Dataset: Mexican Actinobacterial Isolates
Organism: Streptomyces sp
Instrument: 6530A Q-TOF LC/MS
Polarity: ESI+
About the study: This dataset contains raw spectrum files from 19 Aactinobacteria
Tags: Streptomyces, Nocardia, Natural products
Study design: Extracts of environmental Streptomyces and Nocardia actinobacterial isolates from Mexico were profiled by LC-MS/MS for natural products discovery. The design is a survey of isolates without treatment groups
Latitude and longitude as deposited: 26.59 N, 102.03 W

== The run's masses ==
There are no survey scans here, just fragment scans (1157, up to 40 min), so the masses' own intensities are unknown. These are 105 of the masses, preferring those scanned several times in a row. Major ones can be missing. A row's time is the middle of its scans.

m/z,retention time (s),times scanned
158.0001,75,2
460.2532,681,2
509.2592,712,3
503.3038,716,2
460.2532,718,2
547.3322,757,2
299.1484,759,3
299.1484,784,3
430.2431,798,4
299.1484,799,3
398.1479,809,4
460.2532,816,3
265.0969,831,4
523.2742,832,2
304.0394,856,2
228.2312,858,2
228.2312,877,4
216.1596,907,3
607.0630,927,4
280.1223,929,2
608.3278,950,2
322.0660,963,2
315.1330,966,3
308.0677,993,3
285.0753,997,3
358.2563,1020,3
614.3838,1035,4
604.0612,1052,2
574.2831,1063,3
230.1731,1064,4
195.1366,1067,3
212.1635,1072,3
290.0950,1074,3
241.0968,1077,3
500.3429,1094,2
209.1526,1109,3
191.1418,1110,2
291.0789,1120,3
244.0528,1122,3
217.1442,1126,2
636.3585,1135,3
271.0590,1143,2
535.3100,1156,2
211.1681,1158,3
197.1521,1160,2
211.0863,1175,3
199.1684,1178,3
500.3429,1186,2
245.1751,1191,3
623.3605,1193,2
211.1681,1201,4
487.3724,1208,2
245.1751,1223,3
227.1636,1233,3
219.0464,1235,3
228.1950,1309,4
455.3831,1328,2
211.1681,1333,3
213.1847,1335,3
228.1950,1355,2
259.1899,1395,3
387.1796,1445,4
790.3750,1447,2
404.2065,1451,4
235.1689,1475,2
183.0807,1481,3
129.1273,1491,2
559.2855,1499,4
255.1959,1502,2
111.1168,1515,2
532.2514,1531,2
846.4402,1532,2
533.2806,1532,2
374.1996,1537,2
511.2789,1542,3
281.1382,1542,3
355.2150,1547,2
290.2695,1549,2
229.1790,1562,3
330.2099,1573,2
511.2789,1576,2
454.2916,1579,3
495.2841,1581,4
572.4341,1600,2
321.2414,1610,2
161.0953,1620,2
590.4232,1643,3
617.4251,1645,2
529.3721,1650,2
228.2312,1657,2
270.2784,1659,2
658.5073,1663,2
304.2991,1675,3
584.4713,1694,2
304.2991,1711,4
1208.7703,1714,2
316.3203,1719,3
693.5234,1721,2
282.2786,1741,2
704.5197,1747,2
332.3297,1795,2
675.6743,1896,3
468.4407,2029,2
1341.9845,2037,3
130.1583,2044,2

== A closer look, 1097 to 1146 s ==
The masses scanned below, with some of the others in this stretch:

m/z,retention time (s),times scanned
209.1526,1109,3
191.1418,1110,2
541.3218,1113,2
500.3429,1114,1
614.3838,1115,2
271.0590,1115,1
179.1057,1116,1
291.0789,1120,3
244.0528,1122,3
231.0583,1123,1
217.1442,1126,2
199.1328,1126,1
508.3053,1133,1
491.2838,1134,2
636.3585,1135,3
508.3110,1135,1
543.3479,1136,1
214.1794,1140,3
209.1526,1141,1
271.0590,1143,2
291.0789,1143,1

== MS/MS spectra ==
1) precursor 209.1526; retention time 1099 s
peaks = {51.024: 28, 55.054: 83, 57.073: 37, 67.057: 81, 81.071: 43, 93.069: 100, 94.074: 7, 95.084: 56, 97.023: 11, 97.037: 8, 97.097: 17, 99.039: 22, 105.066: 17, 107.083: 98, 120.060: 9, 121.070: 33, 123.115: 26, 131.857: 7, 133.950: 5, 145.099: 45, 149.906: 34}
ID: Tentative composition C13H21O2+. Much of the strong signal is not assigned to this ion.

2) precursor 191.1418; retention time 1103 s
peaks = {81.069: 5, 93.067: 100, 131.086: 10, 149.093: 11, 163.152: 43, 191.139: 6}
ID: Tentative composition C13H19O+. This ion alone may not settle the call. Much of the strong signal is not assigned to this ion.

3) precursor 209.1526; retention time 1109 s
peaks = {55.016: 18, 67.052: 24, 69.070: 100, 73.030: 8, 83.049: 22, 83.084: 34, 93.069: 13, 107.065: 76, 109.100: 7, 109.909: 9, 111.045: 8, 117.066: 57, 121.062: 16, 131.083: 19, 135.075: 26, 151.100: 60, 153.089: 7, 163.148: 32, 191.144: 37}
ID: Tentative composition C13H21O2+. A better scan would help confirm this. Estimated probability 0.76.
Possible structures for C13H20O2 [M+H]+ (probability):
  CC(=O)C=CC12OC1(C)CCCC2(C)C, p=0.23
  other, p=0.77
Peaks:
  55.016 = C3H3O+
  67.052 = C5H7+
  69.070 = C5H9+
  73.030 = C3H5O2+
  83.049 = C5H7O+
  83.084 = C6H11+
  93.069 = C7H9+
  109.100 = C8H13+
  111.045 = C6H7O2+ loss of C7H14
  153.089 = C9H13O2+ loss of C4H8
  163.148 = C12H19+ loss of CH2O2
  191.144 = C13H19O+ loss of H2O

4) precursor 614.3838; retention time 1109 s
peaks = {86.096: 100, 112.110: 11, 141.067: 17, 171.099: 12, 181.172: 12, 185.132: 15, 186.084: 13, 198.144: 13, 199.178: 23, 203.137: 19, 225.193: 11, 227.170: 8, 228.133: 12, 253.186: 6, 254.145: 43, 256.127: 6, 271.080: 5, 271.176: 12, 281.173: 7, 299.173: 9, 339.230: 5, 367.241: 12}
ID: By mass alone: 112.110 C7H14N+, 86.096 C5H12N+.

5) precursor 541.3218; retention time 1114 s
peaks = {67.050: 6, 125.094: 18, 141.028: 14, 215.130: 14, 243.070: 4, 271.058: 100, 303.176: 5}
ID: Composition C25H49O12+; not identified further. A better scan would help confirm this.

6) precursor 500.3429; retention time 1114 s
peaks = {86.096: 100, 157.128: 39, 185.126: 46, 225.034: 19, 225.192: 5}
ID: Composition C24H46N5O6+; not identified further. Estimated probability 0.97.
Peaks:
  86.096 = C5H12N+

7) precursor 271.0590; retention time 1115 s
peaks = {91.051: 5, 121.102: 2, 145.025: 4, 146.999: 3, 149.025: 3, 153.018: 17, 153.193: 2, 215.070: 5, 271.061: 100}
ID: Composition C15H11O5+; not identified further. Estimated probability 0.99.
Peaks:
  149.025 = C8H5O3+
  153.018 = C7H5O4+
  215.070 = C13H11O3+ loss of C2O2
  271.061 = C15H11O5+ precursor

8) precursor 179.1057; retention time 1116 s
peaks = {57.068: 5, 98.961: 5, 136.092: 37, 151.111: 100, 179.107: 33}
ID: C11H15O2+; most likely C11H14O2 as [M+H]+. No structure assigned. Estimated probability 0.89.
Possible structures for C11H14O2 [M+H]+ (probability):
  4-methoxy-2,3,6-trimethylbenzaldehyde, COc1cc(C)c(C=O)c(C)c1C, p=0.26
  (2,3,5,6-tetramethylphenyl) formate, Cc1cc(C)c(C)c(OC=O)c1C, p=0.05
  4-hydroxy-2,3,5,6-tetramethylbenzaldehyde, Cc1c(C)c(C=O)c(C)c(C)c1O, p=0.05
  other, p=0.64
Peaks:
  57.068 = C4H9+
  151.111 = C10H15O+ loss of CO
  179.107 = C11H15O2+ precursor

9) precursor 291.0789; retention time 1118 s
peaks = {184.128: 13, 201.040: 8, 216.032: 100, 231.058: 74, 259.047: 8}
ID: C14H15N2O3S+; most likely C14H14N2O3S as [M+H]+. No structure assigned. Estimated probability 0.95.
Peaks:
  231.058 = C12H11N2OS+ loss of C2H4O2

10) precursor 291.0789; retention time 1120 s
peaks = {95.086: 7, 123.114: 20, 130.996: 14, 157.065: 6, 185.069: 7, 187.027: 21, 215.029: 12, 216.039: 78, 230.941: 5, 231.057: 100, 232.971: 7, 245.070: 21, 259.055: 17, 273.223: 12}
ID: C14H15N2O3S+; most likely C14H14N2O3S as [M+H]+. No structure assigned. Estimated probability 0.91.
Peaks:
  95.086 = C7H11+
  157.065 = C11H9O+
  185.069 = C11H9N2O+
  215.029 = C11H7N2OS+ loss of C3H8O2
  231.057 = C12H11N2OS+ loss of C2H4O2
  259.055 = C13H11N2O2S+ loss of CH4O

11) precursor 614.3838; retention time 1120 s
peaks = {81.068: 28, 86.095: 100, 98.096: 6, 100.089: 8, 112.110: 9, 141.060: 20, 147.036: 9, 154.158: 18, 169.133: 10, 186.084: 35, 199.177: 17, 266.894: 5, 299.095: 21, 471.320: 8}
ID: By mass alone: 154.158 C10H20N+, 98.096 C6H12N+, 86.095 C5H12N+.

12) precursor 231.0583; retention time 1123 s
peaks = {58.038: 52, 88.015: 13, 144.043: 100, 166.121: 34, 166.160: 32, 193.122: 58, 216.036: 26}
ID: Tentative composition C12H11N2OS+. A better scan would help confirm this. Much of the strong signal is not assigned to this ion.

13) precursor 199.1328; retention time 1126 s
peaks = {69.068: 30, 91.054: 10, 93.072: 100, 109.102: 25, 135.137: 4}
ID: Tentative composition C11H19O3+. A better scan would help confirm this. Much of the strong signal is not assigned to this ion.

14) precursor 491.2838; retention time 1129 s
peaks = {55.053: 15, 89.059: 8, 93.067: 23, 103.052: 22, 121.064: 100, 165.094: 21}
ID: By mass alone: 89.059 C4H9O2+, 55.053 C4H7+.

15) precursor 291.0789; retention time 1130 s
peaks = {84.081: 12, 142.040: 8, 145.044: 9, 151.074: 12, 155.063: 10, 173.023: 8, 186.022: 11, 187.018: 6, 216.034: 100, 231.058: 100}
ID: C14H15N2O3S+; most likely C14H14N2O3S as [M+H]+. No structure assigned. Estimated probability 0.92.
Peaks:
  84.081 = C5H10N+
  145.044 = C5H9N2OS+
  151.074 = C9H11O2+
  155.063 = C7H11N2S+
  186.022 = C7H8NO3S+
  187.018 = C6H7N2O3S+
  231.058 = C12H11N2OS+ loss of C2H4O2

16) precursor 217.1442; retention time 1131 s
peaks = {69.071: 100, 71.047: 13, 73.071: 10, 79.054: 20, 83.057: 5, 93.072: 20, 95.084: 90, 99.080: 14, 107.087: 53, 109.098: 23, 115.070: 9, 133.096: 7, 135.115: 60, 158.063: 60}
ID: C11H21O4+; most likely C11H20O4 as [M+H]+. No structure assigned. Estimated probability 0.84.
Possible structures for C11H20O4 [M+H]+ (probability):
  Undecanedioic acid, O=C(O)CCCCCCCCCC(=O)O, p=0.40
  other, p=0.60
Peaks:
  69.071 = C5H9+
  71.047 = C4H7O+
  79.054 = C6H7+
  93.072 = C7H9+
  95.084 = C7H11+
  99.080 = C6H11O+
  107.087 = C8H11+
  135.115 = C10H15+

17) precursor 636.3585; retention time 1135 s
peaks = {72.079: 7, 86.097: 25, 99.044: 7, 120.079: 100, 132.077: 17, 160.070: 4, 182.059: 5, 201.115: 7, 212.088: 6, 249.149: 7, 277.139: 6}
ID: By mass alone: 86.097 C5H12N+, 72.079 C4H10N+.

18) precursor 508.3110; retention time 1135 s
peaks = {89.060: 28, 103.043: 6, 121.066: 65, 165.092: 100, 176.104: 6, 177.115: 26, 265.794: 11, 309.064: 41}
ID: By mass alone: 89.060 C4H9O2+. Candidate ion formulas, none certain: C28H46NO5S+, score 0.10.

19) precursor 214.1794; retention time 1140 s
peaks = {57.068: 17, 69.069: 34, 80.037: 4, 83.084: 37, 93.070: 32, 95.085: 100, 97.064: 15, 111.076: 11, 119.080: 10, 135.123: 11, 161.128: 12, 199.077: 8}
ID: Composition C12H24NO2+; not identified further. Estimated probability 0.90.
Peaks:
  57.068 = C4H9+
  69.069 = C5H9+
  83.084 = C6H11+
  93.070 = C7H9+
  95.085 = C7H11+
  97.064 = C6H9O+

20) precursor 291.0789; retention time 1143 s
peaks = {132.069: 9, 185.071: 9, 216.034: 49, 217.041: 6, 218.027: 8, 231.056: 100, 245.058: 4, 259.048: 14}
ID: C14H15N2O3S+; most likely C14H14N2O3S as [M+H]+. No structure assigned. Estimated probability 0.93.
Peaks:
  185.071 = C11H9N2O+
  217.041 = C11H9N2OS+ loss of C3H6O2
  218.027 = C11H8NO2S+ loss of C3H7NO
  231.056 = C12H11N2OS+ loss of C2H4O2

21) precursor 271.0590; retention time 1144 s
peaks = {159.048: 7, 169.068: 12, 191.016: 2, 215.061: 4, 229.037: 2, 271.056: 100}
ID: Tentative composition C15H11O5+. A better scan would help confirm this.

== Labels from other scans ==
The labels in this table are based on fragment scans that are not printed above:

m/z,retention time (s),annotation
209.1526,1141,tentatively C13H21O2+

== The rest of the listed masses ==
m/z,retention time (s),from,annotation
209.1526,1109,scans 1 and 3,tentatively C13H21O2+ (the spectrum may be mixed)
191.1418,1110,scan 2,tentatively C13H19O+ (the spectrum may be mixed)
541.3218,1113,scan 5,probably C25H49O12+
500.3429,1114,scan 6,C24H46N5O6+
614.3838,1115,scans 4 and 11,no label
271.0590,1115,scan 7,C15H11O5+
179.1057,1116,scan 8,probably C11H14O2 [M+H]+
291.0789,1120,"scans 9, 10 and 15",probably C14H14N2O3S [M+H]+
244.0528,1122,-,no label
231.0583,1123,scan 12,tentatively C12H11N2OS+ (the spectrum may be mixed)
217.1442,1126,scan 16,probably C11H20O4 [M+H]+
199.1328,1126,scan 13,tentatively C11H19O3+ (the spectrum may be mixed)
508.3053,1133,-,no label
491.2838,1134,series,"probably an ethoxylated polymer, one of a series with steps of C2H4O"
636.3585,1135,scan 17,no label
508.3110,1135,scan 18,no label
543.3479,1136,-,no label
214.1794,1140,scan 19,C12H24NO2+
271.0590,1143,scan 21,tentatively C15H11O5+
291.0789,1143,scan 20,probably C14H14N2O3S [M+H]+